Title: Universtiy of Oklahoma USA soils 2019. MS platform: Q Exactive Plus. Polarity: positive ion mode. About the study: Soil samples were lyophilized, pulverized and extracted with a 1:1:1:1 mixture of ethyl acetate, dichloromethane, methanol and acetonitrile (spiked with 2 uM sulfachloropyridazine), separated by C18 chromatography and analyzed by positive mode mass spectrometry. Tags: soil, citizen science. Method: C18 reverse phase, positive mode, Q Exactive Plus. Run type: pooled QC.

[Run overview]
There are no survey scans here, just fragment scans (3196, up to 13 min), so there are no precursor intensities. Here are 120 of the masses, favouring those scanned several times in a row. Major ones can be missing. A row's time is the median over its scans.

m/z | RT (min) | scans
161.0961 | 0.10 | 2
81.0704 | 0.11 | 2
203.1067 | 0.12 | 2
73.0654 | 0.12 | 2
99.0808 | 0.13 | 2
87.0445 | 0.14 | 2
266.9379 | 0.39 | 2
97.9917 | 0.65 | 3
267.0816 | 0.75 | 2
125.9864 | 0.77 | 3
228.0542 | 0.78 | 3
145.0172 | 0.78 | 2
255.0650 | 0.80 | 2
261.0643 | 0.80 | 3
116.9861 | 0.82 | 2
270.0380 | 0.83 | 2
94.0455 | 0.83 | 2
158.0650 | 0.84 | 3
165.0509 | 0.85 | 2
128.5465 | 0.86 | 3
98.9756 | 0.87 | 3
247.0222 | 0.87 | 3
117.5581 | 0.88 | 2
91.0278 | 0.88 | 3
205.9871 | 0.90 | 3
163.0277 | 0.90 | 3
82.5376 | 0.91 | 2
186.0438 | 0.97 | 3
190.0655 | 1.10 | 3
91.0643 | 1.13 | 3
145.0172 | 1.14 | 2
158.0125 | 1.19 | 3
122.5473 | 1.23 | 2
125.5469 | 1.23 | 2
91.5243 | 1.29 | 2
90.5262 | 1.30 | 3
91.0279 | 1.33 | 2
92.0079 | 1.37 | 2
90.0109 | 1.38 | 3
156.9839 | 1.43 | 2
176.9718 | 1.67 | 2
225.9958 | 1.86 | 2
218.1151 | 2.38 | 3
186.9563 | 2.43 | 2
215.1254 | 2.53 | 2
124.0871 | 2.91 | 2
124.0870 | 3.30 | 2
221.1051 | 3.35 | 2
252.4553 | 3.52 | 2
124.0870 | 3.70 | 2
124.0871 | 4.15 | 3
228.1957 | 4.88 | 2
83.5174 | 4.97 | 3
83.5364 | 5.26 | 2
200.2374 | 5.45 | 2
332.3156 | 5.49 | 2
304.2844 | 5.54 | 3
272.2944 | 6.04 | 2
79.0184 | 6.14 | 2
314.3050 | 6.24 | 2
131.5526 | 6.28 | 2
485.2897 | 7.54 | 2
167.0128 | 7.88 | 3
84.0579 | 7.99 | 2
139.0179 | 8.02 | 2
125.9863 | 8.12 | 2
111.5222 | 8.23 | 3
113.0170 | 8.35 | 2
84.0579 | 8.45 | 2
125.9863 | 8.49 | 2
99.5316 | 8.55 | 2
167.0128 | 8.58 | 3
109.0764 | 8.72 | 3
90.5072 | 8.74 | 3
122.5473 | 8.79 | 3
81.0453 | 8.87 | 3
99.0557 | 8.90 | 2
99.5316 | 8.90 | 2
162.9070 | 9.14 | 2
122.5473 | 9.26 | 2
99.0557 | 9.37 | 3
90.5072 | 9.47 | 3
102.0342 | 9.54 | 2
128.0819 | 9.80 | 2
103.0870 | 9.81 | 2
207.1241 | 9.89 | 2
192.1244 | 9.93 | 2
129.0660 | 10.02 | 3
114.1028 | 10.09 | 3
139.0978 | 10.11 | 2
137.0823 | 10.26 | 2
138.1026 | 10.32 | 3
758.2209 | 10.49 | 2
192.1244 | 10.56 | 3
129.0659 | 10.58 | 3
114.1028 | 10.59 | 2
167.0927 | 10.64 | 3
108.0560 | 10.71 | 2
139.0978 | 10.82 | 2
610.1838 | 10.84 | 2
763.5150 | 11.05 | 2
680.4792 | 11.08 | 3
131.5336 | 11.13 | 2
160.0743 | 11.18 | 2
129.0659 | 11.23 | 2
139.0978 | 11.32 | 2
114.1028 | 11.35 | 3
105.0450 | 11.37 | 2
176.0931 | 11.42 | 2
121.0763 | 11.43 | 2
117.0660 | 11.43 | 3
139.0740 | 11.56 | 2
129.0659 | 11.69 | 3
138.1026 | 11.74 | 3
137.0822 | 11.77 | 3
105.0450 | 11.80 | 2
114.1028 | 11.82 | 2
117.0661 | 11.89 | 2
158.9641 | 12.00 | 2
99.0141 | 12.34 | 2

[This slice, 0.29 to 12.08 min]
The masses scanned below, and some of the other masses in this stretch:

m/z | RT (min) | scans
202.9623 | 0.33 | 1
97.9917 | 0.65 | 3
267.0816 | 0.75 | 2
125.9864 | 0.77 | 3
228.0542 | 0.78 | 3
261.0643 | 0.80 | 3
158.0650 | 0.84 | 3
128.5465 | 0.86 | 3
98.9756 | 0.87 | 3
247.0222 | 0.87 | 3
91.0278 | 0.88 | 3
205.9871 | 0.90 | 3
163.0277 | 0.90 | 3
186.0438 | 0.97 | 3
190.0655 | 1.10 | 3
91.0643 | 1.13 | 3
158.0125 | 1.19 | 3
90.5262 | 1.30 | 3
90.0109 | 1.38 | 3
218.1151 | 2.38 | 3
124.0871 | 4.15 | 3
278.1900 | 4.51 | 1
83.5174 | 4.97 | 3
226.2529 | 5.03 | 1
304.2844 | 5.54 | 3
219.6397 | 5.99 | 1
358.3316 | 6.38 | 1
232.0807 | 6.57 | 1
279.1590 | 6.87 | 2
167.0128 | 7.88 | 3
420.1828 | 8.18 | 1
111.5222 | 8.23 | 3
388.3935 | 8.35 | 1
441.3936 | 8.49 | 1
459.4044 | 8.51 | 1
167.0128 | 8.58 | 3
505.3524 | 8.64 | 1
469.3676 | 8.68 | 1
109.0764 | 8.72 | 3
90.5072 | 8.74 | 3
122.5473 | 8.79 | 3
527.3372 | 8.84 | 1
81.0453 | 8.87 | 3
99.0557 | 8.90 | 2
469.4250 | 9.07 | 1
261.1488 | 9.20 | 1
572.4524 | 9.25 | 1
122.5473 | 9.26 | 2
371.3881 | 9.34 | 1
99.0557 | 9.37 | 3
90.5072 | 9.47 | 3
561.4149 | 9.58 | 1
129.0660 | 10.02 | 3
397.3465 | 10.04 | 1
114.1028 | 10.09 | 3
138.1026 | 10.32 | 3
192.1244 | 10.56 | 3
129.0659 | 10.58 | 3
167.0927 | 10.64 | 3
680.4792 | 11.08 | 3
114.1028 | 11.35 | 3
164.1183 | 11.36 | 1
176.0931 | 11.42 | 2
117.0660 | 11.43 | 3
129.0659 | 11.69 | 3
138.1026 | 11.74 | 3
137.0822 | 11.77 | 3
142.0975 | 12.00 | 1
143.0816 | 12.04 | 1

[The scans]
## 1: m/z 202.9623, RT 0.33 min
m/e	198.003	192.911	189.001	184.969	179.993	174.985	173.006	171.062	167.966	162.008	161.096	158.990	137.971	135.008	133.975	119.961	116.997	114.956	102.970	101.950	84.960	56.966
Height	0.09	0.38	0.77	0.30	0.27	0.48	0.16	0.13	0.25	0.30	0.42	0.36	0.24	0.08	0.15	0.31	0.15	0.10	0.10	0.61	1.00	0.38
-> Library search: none. Formula: undetermined.

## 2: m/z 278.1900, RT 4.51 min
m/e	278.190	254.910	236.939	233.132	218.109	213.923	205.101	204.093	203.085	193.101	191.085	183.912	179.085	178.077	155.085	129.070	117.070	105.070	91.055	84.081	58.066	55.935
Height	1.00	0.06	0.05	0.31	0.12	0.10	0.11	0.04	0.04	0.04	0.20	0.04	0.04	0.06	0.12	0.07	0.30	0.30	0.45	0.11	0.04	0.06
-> The ion is C20H24N+. Likely class: Dibenzocycloheptenes.
Fragment ions: 58.066: C3H8N+; 84.081: C5H10N+ (loss of C15H14); 91.055: C7H7+ (loss of C13H17N); 105.070: C8H9+ (loss of C12H15N); 117.070: C9H9+ (loss of C11H15N); 129.070: C10H9+ (loss of C10H15N); 155.085: C12H11+ (loss of C8H13N); 178.077: C14H10+•; 179.085: C14H11+ (loss of C6H13N); 191.085: C15H11+ (loss of C5H13N); 193.101: C15H13+ (loss of C5H11N); 218.109: C17H14+•; 233.132: C18H17+ (loss of C2H7N); 278.190: C20H24N+ precursor

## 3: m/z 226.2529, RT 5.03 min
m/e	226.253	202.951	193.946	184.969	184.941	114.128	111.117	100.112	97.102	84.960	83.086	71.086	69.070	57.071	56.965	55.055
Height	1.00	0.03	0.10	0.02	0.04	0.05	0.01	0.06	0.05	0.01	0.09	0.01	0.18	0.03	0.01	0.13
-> Ion C15H32N+, likely [M+H]+ of C15H31N; structure open.
Fragment ions: 55.055: C4H7+ (loss of C11H25N); 57.071: C4H9+ (loss of C11H23N); 69.070: C5H9+ (loss of C10H23N); 71.086: C5H11+ (loss of C10H21N); 83.086: C6H11+ (loss of C9H21N); 97.102: C7H13+ (loss of C8H19N); 100.112: C6H14N+ (loss of C9H18); 111.117: C8H15+ (loss of C7H17N); 114.128: C7H16N+ (loss of C8H16); 226.253: C15H32N+ precursor

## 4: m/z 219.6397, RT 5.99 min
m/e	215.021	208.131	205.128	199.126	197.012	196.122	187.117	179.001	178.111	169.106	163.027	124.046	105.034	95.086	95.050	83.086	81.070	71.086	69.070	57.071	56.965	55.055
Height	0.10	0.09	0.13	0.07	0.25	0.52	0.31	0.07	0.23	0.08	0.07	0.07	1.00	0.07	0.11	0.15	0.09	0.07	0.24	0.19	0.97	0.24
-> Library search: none. Formula: undetermined.

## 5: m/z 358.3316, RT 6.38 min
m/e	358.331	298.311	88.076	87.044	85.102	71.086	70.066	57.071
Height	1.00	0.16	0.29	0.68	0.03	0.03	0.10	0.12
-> Ion formula probably C21H44NO3+.
Fragment ions: 57.071: C4H9+; 70.066: C4H8N+; 71.086: C5H11+; 85.102: C6H13+; 87.044: C4H7O2+; 88.076: C4H10NO+; 298.311: C19H40NO+ (loss of C2H4O2); 358.331: C21H44NO3+ precursor
Candidates for C21H43NO3 [M+H]+, with the chance of each: CCCCCCCCCCCCCCCN(CCO)CCOC(C)=O (in silico): 0.10; other: 0.90

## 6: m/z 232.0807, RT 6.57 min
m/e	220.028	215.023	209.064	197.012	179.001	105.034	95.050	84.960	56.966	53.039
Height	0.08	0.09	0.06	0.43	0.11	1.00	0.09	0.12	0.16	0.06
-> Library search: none. Formula: undetermined. By mass alone: 95.050 C6H7O+, 53.039 C4H5+.

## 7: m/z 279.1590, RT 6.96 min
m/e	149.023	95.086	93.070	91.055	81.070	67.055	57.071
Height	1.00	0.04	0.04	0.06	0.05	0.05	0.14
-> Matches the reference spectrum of Dibutyl phthalate. Formula C16H22O4, ion [M+H]+, structure c1ccc(C(=O)OCCCC)c(C(=O)OCCCC)c1. No standard was run, so an isomer is possible. Belongs to Benzene and substituted derivatives.
Fragment ions: 57.071: C4H9+; 67.055: C5H7+; 81.070: C6H9+ (loss of C10H14O4); 95.086: C7H11+ (loss of C9H12O4); 149.023: C8H5O3+ (loss of C8H18O)

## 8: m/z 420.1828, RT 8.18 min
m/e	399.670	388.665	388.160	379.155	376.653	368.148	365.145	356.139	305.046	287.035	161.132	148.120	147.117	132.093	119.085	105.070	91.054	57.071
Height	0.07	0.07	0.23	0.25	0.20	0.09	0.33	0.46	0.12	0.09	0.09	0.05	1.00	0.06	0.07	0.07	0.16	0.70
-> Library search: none. Formula: undetermined. By mass alone: 147.117 C11H15+, 119.085 C9H11+, 105.070 C8H9+, 91.054 C7H7+, 57.071 C4H9+.

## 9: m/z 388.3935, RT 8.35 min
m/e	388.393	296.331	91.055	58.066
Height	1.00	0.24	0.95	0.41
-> The ion is C27H50N+. Likely class: Benzene and substituted derivatives.
Fragment ions: 58.066: C3H8N+; 91.055: C7H7+; 296.331: C20H42N+ (loss of C7H8); 388.393: C27H50N+ precursor

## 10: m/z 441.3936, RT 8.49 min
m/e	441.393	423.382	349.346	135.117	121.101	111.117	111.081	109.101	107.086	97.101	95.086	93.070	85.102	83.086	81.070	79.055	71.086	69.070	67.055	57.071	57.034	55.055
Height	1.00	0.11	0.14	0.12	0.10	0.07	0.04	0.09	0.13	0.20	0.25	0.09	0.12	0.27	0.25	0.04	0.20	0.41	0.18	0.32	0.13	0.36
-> The ion is C27H53O4+. Likely class: Glycerolipids.
Fragment ions: 55.055: C4H7+; 57.034: C3H5O+; 57.071: C4H9+; 67.055: C5H7+; 69.070: C5H9+; 71.086: C5H11+; 79.055: C6H7+; 81.070: C6H9+; 83.086: C6H11+; 85.102: C6H13+; 93.070: C7H9+; 95.086: C7H11+; 97.101: C7H13+; 107.086: C8H11+; 109.101: C8H13+; 111.081: C7H11O+; 111.117: C8H15+; 121.101: C9H13+; 135.117: C10H15+; 349.346: C24H45O+ (loss of C3H8O3); 423.382: C27H51O3+ (loss of H2O); 441.393: C27H53O4+ precursor

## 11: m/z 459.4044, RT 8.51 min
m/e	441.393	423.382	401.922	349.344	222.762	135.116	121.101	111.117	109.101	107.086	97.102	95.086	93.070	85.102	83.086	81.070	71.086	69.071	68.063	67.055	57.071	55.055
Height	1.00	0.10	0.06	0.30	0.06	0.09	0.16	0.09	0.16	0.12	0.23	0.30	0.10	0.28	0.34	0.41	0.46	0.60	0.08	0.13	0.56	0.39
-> A weak lead: MG 24:0;O, C27H54O5, [M+H]+.
Fragment ions: 55.055: C4H7+; 57.071: C4H9+; 67.055: C5H7+; 69.071: C5H9+; 71.086: C5H11+; 81.070: C6H9+; 83.086: C6H11+; 85.102: C6H13+; 93.070: C7H9+; 95.086: C7H11+; 97.102: C7H13+; 107.086: C8H11+; 109.101: C8H13+; 111.117: C8H15+; 121.101: C9H13+; 135.116: C10H15+; 423.382: C27H51O3+ (loss of 2 H2O); 441.393: C27H53O4+ (loss of H2O)

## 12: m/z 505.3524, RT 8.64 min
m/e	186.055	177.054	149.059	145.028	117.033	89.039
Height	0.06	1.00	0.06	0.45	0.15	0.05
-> The ion is C30H49O6+. Likely class: Cinnamic acids and derivatives.
Fragment ions: 89.039: C7H5+; 117.033: C8H5O+; 145.028: C9H5O2+; 149.059: C9H9O2+; 177.054: C10H9O3+

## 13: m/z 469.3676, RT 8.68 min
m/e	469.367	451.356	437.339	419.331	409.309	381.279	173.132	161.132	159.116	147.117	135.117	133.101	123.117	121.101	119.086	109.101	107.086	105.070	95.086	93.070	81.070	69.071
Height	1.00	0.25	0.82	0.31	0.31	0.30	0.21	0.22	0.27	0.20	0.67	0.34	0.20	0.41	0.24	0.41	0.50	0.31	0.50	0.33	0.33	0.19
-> The ion is C31H49O3+.
Fragment ions: 69.071: C5H9+; 81.070: C6H9+; 93.070: C7H9+; 95.086: C7H11+; 105.070: C8H9+; 107.086: C8H11+; 109.101: C8H13+; 119.086: C9H11+; 121.101: C9H13+; 123.117: C9H15+; 133.101: C10H13+; 135.117: C10H15+; 147.117: C11H15+; 159.116: C12H15+; 161.132: C12H17+; 173.132: C13H17+; 381.279: C26H37O2+ (loss of C5H12O); 409.309: C28H41O2+ (loss of C3H8O); 419.331: C30H43O+; 451.356: C31H47O2+ (loss of H2O); 469.367: C31H49O3+ precursor

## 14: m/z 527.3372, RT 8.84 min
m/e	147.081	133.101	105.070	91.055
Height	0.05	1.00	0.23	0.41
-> Ion formula probably C32H47O6+.
Fragment ions: 91.055: C7H7+; 105.070: C8H9+; 133.101: C10H13+; 147.081: C10H11O+

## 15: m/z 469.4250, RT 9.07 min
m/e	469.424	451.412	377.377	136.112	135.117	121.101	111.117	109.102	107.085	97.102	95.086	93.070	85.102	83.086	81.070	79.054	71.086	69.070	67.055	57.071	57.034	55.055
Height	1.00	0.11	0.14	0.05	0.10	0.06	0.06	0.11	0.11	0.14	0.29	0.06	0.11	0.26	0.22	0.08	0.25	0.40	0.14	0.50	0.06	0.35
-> The ion is C29H57O4+. Likely class: Glycerolipids.
Fragment ions: 55.055: C4H7+; 57.034: C3H5O+; 57.071: C4H9+; 67.055: C5H7+; 69.070: C5H9+; 71.086: C5H11+; 79.054: C6H7+; 81.070: C6H9+; 83.086: C6H11+; 85.102: C6H13+; 93.070: C7H9+; 95.086: C7H11+; 97.102: C7H13+; 107.085: C8H11+; 109.102: C8H13+; 111.117: C8H15+; 121.101: C9H13+; 135.117: C10H15+; 377.377: C26H49O+ (loss of C3H8O3); 469.424: C29H57O4+ precursor

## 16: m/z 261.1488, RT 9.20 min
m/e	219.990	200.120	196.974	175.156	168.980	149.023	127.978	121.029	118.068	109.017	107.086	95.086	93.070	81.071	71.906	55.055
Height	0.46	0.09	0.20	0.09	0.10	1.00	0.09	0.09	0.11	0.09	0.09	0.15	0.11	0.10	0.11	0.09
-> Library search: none. Formula: undetermined. By mass alone: 107.086 C8H11+, 95.086 C7H11+, 93.070 C7H9+, 81.071 C6H9+, 55.055 C4H7+.

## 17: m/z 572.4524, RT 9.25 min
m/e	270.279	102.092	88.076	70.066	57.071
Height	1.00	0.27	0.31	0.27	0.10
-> Level 4: C32H62NO7+.
Fragment ions: 57.071: C4H9+; 70.066: C4H8N+; 88.076: C4H10NO+; 102.092: C5H12NO+; 270.279: C17H36NO+

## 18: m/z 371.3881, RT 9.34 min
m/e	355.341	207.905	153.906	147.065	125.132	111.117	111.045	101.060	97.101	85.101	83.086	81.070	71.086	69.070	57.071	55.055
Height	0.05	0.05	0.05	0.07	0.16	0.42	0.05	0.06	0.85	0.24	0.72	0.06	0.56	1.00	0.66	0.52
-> Ion C24H51O2+, likely [M+H]+ of C24H50O2; structure open.
Fragment ions: 55.055: C4H7+; 57.071: C4H9+; 69.070: C5H9+; 71.086: C5H11+; 81.070: C6H9+; 83.086: C6H11+; 85.101: C6H13+; 97.101: C7H13+; 111.117: C8H15+; 125.132: C9H17+
Candidates for C24H50O2 [M+H]+, with the chance of each: tetracosane-1,14-diol, CCCCCCCCCCC(O)CCCCCCCCCCCCCO: 0.08; tetracosane-1,15-diol, CCCCCCCCCC(O)CCCCCCCCCCCCCCO: 0.05; 1,24-Tetracosanediol, OCCCCCCCCCCCCCCCCCCCCCCCCO: 0.04; tetracosane-1,12-diol, CCCCCCCCCCCCC(O)CCCCCCCCCCCO: 0.04; other: 0.79

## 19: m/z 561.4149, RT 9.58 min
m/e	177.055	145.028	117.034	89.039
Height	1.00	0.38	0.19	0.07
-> Ion formula probably C34H57O6+. Likely class: Cinnamic acids and derivatives.
Fragment ions: 89.039: C7H5+; 117.034: C8H5O+; 145.028: C9H5O2+; 177.055: C10H9O3+

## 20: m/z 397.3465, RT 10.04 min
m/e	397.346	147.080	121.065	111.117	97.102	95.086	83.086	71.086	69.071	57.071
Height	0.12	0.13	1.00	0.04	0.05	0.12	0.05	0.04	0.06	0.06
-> Ion formula probably C28H45O+.
Fragment ions: 57.071: C4H9+; 69.071: C5H9+; 71.086: C5H11+; 83.086: C6H11+; 95.086: C7H11+; 97.102: C7H13+; 111.117: C8H15+; 121.065: C8H9O+; 147.080: C10H11O+; 397.346: C28H45O+ precursor

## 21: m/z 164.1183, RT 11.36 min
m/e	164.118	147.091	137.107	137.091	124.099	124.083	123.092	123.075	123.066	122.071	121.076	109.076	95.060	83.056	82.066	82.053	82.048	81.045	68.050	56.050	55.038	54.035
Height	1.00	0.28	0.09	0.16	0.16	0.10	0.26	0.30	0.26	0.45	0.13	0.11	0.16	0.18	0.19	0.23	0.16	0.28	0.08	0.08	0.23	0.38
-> The ion is C9H14N3+.
Fragment ions: 54.035: C3H4N+ (loss of C6H10N2); 56.050: C3H6N+ (loss of C6H8N2); 68.050: C4H6N+ (loss of C5H8N2); 81.045: C4H5N2+ (loss of C5H9N); 82.066: C5H8N+ (loss of C4H6N2); 95.060: C5H7N2+ (loss of C4H7N); 109.076: C6H9N2+ (loss of C3H5N); 121.076: C7H9N2+ (loss of C2H5N); 122.071: C6H8N3+ (loss of C3H6); 123.092: C7H11N2+ (loss of C2H3N); 137.107: C8H13N2+ (loss of HCN); 147.091: C9H11N2+ (loss of NH3); 164.118: C9H14N3+ precursor

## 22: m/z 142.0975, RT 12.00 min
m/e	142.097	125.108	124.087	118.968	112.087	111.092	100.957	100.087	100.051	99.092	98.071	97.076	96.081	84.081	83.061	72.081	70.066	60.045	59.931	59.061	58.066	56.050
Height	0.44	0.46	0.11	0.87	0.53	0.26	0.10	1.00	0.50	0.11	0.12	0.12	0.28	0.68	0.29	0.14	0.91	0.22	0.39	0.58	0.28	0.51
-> The ion is C6H12N3O+.
Fragment ions: 56.050: C3H6N+ (loss of C3H6N2O); 58.066: C3H8N+ (loss of C3H4N2O); 59.061: C2H7N2+ (loss of C4H5NO); 60.045: C2H6NO+ (loss of C4H6N2); 70.066: C4H8N+ (loss of C2H4N2O); 72.081: C4H10N+ (loss of C2H2N2O); 83.061: C4H7N2+ (loss of C2H5NO); 84.081: C5H10N+ (loss of CH2N2O); 97.076: C5H9N2+ (loss of CH3NO); 98.071: C4H8N3+ (loss of C2H4O); 99.092: C5H11N2+ (loss of HNCO); 100.051: C3H6N3O+ (loss of C3H6); 100.087: C4H10N3+ (loss of C2H2O); 112.087: C5H10N3+ (loss of CH2O); 124.087: C6H10N3+ (loss of H2O); 142.097: C6H12N3O+ precursor

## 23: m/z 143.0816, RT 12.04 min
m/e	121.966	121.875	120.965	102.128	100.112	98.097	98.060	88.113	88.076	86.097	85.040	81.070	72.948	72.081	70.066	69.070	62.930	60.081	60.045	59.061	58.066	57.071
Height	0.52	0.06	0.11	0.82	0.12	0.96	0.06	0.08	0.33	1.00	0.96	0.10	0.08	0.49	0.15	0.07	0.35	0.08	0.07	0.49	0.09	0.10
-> The ion is C6H11N2O2+. Much of the strong signal is not assigned to this ion.

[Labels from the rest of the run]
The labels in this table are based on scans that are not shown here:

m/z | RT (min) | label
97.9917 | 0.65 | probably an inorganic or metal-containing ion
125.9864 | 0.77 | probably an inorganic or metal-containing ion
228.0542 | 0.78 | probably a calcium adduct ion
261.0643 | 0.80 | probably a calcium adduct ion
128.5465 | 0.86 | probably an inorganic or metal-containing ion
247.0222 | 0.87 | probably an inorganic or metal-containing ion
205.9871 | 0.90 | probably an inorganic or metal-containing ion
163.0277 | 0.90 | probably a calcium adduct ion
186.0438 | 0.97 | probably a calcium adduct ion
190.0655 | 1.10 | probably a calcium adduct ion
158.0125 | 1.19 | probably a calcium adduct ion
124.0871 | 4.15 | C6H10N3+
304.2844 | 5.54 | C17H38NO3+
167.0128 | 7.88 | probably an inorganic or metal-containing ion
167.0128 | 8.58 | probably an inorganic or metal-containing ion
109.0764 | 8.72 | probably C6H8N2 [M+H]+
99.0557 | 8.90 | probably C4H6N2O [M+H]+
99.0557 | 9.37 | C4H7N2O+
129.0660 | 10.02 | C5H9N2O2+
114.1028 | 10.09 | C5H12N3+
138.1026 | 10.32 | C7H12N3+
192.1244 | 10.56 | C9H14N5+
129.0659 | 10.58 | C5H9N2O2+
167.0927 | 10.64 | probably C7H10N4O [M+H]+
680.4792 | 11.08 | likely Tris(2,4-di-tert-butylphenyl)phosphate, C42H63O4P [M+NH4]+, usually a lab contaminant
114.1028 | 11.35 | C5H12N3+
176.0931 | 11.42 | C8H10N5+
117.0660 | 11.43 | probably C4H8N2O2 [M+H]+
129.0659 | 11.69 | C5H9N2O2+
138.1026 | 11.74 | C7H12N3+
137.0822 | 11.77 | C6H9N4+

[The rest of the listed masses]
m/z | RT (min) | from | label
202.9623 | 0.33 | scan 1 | unknown
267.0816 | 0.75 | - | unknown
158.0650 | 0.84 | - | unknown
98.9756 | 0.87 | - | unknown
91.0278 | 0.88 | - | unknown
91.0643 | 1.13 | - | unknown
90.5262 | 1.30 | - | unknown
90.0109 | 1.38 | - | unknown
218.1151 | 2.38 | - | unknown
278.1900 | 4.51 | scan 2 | C20H24N+
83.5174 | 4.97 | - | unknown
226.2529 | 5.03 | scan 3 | probably C15H31N [M+H]+
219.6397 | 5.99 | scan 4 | unknown
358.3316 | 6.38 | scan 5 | tentatively C21H44NO3+
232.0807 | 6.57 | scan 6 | unknown
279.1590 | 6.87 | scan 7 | putatively Dibutyl phthalate or an isomer, C16H22O4 [M+H]+, usually a lab contaminant
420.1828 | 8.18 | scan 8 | unknown
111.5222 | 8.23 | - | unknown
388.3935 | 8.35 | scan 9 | C27H50N+
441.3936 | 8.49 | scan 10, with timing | probably [M+H-H2O]+ of the molecule that gives 459.4044 (tentatively MG 24:0;O)
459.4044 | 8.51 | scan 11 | tentatively MG 24:0;O, C27H54O5 [M+H]+
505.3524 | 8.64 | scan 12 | C30H49O6+
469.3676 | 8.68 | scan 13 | C31H49O3+
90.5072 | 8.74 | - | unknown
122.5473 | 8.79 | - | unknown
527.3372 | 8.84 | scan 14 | tentatively C32H47O6+
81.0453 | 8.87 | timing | probably [M+H-H2O]+ of the molecule that gives 99.0557 (C4H6N2O)
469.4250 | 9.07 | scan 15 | C29H57O4+
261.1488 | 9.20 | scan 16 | unknown
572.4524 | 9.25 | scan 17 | C32H62NO7+
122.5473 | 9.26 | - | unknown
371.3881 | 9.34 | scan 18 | probably C24H50O2 [M+H]+
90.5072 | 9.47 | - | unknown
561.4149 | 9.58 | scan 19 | tentatively C34H57O6+
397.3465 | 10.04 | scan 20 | tentatively C28H45O+
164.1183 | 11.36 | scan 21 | C9H14N3+
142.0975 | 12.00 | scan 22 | C6H12N3O+
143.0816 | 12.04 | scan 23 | probably C6H11N2O2+ (the spectrum may be mixed)

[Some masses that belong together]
- At 8.51 min, 2 masses probably come from one molecule, tentatively MG 24:0;O (C27H54O5): 459.4044 [M+H]+ and 441.3936 [M+H-H2O]+.
- At 8.90 min, 2 masses probably come from one molecule, C4H6N2O: 99.0557 [M+H]+ and 81.0453 [M+H-H2O]+.